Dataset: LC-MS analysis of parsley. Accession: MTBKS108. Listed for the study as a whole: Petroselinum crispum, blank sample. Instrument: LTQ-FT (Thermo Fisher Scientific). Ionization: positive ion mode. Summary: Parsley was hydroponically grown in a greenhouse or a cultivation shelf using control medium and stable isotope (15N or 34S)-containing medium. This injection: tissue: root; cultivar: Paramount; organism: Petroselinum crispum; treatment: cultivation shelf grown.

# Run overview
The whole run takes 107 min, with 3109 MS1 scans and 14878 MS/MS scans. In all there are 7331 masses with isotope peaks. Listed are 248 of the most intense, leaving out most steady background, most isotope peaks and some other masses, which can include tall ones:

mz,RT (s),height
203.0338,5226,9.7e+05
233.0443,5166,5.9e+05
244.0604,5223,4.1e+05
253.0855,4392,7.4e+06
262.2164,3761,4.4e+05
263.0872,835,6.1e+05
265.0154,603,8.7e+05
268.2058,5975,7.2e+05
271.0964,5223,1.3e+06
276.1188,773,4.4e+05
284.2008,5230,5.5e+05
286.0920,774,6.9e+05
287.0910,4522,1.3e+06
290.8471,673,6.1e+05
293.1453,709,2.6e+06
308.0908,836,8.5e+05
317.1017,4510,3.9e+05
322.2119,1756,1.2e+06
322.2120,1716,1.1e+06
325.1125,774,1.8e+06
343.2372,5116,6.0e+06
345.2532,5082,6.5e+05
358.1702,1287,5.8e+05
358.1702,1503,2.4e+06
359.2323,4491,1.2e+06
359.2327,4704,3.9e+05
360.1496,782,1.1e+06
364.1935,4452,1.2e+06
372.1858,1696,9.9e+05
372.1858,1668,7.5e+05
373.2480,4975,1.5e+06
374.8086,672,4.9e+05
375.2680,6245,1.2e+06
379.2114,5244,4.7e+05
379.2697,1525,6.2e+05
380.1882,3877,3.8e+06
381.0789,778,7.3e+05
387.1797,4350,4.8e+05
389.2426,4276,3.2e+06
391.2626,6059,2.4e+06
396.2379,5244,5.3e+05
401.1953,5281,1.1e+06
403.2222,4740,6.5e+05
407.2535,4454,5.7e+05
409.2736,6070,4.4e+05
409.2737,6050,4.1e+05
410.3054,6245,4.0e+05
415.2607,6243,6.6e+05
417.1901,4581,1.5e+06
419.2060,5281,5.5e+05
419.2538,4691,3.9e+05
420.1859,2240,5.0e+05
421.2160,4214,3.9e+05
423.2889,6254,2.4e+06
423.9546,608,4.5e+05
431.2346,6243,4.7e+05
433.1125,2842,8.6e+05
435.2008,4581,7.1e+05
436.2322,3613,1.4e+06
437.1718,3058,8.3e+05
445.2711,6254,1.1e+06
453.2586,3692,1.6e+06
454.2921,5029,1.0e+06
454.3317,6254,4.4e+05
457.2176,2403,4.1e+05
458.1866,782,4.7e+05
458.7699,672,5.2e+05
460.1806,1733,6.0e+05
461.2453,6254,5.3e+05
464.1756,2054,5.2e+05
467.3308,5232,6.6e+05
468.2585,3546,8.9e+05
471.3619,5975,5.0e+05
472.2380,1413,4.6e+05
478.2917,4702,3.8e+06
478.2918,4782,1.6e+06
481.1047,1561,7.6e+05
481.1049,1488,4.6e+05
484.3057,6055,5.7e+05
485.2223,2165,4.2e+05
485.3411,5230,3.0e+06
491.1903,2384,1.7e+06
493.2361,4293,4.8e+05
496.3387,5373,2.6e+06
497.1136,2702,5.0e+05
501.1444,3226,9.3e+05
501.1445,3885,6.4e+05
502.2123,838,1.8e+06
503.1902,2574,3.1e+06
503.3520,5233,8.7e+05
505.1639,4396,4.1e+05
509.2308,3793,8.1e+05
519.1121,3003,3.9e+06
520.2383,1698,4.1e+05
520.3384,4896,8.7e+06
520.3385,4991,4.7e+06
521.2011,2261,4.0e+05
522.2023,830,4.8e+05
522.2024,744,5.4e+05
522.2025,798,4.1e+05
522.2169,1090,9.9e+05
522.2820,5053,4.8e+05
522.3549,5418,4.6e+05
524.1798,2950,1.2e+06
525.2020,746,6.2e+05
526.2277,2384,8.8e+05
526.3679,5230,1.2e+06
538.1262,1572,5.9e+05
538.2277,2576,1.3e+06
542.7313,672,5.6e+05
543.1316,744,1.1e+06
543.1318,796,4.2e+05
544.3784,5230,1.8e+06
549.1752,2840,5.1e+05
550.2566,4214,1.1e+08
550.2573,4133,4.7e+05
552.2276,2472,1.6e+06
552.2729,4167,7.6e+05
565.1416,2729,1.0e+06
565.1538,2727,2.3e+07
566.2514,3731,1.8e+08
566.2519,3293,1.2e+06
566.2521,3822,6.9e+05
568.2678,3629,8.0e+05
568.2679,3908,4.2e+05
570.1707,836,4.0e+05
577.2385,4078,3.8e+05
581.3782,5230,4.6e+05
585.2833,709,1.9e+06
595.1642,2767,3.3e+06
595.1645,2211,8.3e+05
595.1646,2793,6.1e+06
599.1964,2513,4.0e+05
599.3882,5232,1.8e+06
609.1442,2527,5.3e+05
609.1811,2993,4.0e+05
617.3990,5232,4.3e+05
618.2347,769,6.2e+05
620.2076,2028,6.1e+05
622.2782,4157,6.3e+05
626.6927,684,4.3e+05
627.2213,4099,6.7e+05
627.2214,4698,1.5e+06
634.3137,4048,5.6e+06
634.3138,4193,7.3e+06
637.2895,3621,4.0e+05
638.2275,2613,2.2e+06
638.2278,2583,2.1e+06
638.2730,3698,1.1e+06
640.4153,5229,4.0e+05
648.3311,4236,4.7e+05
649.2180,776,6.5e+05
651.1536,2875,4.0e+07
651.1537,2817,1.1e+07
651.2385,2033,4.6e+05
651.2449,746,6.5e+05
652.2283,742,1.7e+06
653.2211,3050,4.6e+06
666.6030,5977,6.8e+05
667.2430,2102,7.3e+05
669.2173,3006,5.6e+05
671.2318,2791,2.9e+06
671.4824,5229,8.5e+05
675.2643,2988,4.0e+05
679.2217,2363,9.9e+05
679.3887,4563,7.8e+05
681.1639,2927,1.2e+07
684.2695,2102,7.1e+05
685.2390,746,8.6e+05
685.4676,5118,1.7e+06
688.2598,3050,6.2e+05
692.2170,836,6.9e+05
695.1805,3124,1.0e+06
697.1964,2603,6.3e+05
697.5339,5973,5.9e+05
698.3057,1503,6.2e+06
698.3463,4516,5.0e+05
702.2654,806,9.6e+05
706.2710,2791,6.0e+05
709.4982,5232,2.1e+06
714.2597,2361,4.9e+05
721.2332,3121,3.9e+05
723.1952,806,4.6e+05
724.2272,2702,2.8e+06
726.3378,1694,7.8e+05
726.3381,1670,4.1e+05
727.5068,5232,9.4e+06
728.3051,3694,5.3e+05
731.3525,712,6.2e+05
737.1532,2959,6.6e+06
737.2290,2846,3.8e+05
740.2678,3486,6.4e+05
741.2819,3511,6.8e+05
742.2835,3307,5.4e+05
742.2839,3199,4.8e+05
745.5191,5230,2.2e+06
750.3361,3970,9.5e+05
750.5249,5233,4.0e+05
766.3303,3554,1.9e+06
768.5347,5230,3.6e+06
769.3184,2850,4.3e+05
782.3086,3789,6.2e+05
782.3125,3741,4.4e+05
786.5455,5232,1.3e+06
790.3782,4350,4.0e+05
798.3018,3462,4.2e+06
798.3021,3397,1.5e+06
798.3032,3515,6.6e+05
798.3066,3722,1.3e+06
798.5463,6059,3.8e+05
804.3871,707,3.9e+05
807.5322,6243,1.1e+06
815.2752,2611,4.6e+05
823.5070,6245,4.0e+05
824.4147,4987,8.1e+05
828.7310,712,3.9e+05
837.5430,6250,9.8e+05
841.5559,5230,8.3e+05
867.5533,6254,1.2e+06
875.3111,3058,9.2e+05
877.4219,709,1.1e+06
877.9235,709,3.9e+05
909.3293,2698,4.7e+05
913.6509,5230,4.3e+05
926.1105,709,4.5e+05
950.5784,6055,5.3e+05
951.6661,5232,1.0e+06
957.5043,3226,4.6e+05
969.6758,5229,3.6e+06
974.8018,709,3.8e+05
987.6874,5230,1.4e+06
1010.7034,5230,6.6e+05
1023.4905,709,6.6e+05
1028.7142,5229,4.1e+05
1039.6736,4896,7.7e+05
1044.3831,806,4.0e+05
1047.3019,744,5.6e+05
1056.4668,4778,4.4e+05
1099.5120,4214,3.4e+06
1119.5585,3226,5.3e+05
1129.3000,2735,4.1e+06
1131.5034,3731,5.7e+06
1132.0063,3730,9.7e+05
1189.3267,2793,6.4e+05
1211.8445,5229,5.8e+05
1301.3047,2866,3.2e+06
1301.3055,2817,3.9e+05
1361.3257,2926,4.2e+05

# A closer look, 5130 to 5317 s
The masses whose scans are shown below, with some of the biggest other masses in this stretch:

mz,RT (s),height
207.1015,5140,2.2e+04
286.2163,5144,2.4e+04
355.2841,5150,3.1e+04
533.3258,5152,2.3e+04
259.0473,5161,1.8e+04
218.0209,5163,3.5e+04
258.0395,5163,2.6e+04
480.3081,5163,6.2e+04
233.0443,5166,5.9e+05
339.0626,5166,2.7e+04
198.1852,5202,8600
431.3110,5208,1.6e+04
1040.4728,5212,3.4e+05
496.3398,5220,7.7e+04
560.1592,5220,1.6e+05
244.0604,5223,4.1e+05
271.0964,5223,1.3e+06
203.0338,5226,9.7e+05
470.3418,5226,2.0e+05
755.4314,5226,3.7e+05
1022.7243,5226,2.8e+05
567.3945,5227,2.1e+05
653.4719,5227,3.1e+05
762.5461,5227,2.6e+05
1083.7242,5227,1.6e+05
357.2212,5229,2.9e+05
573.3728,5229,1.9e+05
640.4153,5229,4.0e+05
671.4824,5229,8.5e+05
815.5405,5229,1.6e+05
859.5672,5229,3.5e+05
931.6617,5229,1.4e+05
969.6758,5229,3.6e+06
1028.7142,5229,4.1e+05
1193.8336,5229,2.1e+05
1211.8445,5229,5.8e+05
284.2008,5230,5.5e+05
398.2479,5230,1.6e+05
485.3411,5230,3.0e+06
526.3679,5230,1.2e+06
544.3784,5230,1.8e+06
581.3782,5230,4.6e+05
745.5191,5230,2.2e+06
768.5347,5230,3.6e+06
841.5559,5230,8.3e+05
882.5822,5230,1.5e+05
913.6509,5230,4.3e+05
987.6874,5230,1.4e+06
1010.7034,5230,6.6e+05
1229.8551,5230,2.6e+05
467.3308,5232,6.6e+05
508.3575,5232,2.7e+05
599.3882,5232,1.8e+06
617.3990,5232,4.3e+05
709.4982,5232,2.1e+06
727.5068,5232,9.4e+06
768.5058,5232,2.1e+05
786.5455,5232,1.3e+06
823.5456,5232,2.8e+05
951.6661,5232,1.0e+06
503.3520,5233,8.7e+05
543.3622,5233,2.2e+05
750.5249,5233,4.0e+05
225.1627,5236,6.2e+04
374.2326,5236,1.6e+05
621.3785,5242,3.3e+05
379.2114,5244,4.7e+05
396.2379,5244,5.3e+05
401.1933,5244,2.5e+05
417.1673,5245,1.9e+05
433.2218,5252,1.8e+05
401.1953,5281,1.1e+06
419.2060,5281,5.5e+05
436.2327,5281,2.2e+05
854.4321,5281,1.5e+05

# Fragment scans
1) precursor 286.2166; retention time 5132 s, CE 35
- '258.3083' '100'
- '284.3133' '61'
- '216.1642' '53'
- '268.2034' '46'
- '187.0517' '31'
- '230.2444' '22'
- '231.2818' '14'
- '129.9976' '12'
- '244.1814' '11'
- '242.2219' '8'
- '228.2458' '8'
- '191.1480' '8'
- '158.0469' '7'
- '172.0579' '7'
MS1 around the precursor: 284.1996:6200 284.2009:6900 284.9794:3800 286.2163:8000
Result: Tentative composition C19H28NO+. Much of the strong signal is not assigned to this ion.

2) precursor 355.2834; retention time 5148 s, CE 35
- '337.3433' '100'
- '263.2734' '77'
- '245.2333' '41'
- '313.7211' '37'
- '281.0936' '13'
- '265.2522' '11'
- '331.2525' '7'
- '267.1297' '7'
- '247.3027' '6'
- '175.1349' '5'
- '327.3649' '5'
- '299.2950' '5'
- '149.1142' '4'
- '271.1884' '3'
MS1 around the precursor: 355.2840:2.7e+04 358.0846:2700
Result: Tentative composition C21H39O4+. Much of the strong signal is not assigned to this ion.

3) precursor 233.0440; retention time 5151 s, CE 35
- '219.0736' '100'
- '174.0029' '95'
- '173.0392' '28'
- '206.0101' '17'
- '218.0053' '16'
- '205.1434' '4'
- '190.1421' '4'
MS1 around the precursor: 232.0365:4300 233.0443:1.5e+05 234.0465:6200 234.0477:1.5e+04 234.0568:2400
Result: Likely inorganic or metal-containing ion. This scan alone may not settle the call.

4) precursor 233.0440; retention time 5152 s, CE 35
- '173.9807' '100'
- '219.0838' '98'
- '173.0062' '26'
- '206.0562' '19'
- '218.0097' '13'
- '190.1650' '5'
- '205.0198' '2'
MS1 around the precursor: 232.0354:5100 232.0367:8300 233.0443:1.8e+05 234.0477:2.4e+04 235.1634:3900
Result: Likely inorganic or metal-containing ion. This scan alone may not settle the call.

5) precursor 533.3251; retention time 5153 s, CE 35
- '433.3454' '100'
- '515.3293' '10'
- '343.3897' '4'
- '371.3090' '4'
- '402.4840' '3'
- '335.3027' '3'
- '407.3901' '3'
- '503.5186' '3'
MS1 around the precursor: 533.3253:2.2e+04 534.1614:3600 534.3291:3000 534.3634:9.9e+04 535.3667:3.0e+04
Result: Candidate ion formulas, none certain: C26H49N2O7S+ 0.16. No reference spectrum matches.

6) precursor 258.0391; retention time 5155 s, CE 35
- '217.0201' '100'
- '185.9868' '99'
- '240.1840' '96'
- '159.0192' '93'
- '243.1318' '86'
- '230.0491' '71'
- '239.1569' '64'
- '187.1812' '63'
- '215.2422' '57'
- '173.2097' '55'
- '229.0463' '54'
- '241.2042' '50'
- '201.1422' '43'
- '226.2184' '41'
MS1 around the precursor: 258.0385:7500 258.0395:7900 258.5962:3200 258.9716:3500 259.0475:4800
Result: No confident formula. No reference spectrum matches. The spectrum may be mixed.

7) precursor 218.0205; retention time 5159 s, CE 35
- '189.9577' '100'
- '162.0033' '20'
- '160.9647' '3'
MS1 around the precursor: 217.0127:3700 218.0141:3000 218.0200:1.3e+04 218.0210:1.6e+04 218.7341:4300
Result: Likely inorganic or metal-containing ion. The spectrum may be mixed.

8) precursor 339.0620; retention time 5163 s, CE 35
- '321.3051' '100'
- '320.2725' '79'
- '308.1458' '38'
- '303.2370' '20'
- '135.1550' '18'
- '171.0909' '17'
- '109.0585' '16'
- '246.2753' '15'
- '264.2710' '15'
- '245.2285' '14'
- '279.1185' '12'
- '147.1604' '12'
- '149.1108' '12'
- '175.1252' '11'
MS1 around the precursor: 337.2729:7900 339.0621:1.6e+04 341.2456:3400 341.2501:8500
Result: Fragments with one fitting formula: 171.0909 C11H11N2+. No confident formula. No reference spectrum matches.

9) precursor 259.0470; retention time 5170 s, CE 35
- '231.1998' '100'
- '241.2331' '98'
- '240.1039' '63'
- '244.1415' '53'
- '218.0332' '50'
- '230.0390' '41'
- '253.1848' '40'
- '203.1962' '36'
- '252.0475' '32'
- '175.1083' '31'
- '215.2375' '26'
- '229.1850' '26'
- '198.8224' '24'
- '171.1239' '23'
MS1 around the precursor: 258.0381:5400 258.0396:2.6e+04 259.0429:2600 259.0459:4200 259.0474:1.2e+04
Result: No confident formula. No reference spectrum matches.

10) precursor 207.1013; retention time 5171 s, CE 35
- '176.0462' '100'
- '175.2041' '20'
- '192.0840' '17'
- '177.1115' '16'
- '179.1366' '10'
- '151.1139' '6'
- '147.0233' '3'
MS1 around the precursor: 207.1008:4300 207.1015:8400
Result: Tentative composition C12H15O3+.

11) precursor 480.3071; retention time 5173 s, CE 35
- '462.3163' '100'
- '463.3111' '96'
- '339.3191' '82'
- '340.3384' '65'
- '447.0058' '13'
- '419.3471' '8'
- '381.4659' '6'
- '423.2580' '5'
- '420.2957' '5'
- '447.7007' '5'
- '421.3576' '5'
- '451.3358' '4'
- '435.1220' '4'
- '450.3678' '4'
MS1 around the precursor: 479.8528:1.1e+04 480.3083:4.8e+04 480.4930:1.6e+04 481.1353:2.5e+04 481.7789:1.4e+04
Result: Ion formula C23H47NO7P+; adduct and structure open. This scan alone may not settle the call. Much of the strong signal is not assigned to this ion. The spectrum may be mixed.

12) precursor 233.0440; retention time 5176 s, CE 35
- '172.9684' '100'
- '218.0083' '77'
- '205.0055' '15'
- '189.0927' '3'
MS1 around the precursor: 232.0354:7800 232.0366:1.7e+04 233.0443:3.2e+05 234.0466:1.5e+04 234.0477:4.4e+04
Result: Likely inorganic or metal-containing ion. This scan alone may not settle the call.

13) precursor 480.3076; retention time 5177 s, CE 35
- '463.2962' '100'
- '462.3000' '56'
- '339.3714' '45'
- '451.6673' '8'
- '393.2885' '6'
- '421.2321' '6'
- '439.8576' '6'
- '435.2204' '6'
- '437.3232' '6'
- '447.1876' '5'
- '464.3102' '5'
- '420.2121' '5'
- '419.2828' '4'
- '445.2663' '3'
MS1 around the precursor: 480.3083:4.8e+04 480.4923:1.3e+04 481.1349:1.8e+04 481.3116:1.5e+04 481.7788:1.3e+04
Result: Ion formula C23H47NO7P+; adduct and structure open. This scan alone may not settle the call. Much of the strong signal is not assigned to this ion. The spectrum may be mixed.

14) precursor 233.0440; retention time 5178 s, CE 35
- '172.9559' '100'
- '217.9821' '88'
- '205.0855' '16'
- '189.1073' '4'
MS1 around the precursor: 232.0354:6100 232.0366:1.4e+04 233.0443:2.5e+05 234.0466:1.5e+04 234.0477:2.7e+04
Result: Likely inorganic or metal-containing ion.

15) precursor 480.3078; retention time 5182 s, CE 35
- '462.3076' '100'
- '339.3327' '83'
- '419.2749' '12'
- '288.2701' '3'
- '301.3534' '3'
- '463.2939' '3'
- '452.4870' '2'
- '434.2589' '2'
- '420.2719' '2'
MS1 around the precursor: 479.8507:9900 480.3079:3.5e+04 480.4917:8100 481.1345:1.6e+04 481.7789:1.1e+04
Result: Ion formula C23H47NO7P+; adduct and structure open. This scan alone may not settle the call. Much of the strong signal is not assigned to this ion. The spectrum may be mixed.

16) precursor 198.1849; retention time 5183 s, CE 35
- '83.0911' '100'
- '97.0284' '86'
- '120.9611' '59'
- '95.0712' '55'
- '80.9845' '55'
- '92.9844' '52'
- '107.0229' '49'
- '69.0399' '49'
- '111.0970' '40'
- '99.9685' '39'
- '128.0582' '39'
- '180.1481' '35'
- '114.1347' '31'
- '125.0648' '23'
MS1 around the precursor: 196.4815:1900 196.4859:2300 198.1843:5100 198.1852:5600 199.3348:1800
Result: Tentative composition C12H24NO+. Much of the strong signal is not assigned to this ion.

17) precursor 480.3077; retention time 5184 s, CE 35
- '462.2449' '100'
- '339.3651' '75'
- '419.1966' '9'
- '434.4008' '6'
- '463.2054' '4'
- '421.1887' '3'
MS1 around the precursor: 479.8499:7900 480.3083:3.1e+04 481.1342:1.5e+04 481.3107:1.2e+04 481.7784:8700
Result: Ion formula C23H47NO7P+; adduct and structure open. This scan alone may not settle the call. Much of the strong signal is not assigned to this ion. The spectrum may be mixed.

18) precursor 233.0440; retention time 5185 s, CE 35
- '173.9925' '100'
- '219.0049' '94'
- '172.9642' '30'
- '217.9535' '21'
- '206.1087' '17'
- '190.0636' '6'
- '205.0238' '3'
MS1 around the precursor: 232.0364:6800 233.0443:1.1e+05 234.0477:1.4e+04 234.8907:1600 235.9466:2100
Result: Likely inorganic or metal-containing ion. This scan alone may not settle the call.

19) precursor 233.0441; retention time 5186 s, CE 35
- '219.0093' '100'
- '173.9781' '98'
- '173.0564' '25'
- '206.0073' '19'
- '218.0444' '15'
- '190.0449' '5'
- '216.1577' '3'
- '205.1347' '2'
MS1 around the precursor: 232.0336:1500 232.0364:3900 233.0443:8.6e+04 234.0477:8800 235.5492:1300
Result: Likely inorganic or metal-containing ion. This scan alone may not settle the call.

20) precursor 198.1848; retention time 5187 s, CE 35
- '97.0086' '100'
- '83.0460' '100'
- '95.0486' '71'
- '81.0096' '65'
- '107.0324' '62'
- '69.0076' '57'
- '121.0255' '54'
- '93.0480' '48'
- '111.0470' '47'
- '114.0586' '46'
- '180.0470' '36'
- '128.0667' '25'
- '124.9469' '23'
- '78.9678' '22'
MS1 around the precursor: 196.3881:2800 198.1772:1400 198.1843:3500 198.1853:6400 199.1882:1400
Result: Tentative composition C12H24NO+. Much of the strong signal is not assigned to this ion.

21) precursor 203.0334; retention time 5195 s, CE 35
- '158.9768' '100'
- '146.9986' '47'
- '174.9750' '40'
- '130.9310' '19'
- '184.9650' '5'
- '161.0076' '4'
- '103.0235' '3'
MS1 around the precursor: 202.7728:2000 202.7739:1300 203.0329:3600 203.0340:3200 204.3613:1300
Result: Tentative composition C11H7O4+. This scan alone may not settle the call. Much of the strong signal is not assigned to this ion. The spectrum may be mixed.

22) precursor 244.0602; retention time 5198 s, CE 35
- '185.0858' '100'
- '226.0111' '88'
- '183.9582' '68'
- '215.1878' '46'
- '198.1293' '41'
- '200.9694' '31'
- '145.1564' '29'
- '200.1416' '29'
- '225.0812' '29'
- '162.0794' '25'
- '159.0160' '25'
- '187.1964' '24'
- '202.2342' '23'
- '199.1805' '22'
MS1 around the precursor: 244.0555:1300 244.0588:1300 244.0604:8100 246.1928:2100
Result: Tentative composition C13H10NO4+. Another ion of the same compound would help confirm this. Much of the strong signal is not assigned to this ion.

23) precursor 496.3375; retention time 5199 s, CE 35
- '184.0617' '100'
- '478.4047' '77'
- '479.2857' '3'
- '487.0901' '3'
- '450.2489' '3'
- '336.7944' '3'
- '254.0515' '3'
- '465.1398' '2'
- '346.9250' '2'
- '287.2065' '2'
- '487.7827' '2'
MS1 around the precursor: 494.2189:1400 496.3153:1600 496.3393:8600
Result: Tentative composition C24H51NO7P+. This scan alone may not settle the call.

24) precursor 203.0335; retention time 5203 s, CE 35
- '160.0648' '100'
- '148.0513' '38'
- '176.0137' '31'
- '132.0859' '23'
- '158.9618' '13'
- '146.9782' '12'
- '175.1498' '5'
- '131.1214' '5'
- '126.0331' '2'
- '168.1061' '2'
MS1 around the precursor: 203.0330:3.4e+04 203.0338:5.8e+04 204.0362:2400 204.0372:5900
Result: Ion formula C11H7O4+; adduct and structure open. This scan alone may not settle the call. Much of the strong signal is not assigned to this ion.

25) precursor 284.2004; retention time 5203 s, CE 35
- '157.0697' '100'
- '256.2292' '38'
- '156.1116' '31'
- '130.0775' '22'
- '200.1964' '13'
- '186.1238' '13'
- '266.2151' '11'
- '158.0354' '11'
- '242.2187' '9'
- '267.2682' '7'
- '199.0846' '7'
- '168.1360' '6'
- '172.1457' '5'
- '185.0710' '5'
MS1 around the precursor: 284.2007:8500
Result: Tentative composition C19H26NO+. Much of the strong signal is not assigned to this ion.

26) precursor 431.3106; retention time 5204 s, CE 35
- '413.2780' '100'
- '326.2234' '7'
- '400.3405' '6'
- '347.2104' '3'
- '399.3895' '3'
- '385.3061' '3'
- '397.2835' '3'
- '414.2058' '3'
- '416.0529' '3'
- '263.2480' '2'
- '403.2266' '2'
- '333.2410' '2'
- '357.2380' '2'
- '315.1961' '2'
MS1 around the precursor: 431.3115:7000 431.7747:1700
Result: Candidate ion formulas, none certain: C22H43N2O6+ 0.27. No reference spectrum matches.

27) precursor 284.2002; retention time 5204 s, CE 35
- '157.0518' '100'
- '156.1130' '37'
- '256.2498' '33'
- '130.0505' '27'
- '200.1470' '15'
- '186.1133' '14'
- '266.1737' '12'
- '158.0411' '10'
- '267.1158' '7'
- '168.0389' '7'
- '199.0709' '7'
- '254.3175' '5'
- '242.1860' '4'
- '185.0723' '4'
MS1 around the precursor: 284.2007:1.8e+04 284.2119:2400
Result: No confident formula. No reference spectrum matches.

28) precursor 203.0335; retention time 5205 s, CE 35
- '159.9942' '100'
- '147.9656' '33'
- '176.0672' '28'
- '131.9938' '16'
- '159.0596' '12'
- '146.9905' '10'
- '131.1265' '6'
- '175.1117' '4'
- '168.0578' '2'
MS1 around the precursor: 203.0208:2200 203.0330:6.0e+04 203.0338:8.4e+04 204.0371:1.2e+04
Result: Ion formula C11H7O4+; adduct and structure open. This scan alone may not settle the call. Much of the strong signal is not assigned to this ion.

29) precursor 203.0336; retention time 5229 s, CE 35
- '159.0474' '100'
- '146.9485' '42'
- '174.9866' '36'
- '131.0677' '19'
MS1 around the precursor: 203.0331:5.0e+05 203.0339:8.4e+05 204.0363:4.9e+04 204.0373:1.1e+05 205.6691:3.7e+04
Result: Tentative composition C11H7O4+. This scan alone may not settle the call.

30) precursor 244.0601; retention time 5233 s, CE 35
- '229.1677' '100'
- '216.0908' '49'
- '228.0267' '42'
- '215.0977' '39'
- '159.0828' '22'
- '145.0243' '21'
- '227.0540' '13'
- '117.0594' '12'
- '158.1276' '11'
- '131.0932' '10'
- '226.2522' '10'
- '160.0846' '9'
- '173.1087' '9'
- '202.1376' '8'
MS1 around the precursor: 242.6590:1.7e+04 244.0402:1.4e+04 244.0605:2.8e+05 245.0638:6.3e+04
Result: Tentative composition C13H10NO4+. Another ion of the same compound would help confirm this. Much of the strong signal is not assigned to this ion.

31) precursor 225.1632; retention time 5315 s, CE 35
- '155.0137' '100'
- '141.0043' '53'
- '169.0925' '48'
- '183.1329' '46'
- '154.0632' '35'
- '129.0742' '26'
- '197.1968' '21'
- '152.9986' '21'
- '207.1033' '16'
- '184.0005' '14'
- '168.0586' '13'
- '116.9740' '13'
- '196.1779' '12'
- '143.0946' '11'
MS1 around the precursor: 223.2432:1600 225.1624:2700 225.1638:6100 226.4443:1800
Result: No confident formula. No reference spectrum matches.

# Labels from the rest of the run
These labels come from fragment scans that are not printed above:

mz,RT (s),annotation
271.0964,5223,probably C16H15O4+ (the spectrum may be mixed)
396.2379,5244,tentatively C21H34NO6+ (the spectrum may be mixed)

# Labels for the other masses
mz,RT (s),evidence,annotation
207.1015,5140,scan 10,tentatively C12H15O3+
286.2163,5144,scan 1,tentatively C19H28NO+ (the spectrum may be mixed)
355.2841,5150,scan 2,tentatively C21H39O4+ (the spectrum may be mixed)
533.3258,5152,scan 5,not assigned
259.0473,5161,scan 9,not assigned
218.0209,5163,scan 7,probably an inorganic or metal-containing ion
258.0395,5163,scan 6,not assigned
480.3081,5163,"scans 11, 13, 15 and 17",probably C23H47NO7P+ (the spectrum may be mixed)
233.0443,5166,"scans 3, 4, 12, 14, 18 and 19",probably an inorganic or metal-containing ion
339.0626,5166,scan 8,not assigned
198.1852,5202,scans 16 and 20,tentatively C12H24NO+ (the spectrum may be mixed)
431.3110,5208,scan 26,not assigned
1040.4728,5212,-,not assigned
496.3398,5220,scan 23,tentatively C24H51NO7P+
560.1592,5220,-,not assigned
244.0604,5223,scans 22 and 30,tentatively C13H10NO4+ (the spectrum may be mixed)
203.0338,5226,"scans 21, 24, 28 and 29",tentatively C11H7O4+ (the spectrum may be mixed)
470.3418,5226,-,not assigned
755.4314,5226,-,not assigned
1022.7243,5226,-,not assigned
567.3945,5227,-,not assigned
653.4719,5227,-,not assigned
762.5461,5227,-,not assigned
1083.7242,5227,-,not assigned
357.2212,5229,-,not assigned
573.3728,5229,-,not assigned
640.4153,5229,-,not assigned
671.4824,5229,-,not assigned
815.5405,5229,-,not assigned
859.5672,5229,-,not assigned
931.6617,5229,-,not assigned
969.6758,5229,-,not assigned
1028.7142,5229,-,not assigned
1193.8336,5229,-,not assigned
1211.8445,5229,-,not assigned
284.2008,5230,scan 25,tentatively C19H26NO+ (the spectrum may be mixed)
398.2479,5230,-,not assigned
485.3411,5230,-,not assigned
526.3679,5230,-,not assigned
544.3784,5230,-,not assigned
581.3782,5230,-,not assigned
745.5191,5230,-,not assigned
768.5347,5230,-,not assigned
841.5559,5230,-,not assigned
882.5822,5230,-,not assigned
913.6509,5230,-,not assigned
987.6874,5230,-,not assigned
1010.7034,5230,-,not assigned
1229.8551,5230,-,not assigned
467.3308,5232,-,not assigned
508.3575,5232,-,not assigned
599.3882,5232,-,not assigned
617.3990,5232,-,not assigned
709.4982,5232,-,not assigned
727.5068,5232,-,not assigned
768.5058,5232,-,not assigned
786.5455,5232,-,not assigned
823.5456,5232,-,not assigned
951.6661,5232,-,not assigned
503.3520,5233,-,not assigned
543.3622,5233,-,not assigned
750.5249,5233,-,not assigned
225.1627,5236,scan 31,not assigned
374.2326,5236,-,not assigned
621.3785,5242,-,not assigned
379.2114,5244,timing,probably [M+H]+ of the molecule that gives 396.2379 (tentatively C21H30O6)
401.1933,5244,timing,probably [M+Na]+ of the molecule that gives 396.2379 (tentatively C21H30O6)
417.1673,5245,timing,probably [M+K]+ of the molecule that gives 396.2379 (tentatively C21H30O6)
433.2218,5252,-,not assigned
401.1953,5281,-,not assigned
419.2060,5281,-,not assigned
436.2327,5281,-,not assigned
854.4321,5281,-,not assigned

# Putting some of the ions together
- At 5244 s, 4 masses probably come from one molecule, C21H30O6: 396.2379 [M+NH4]+, 379.2114 [M+H]+, 401.1933 [M+Na]+ and 417.1673 [M+K]+.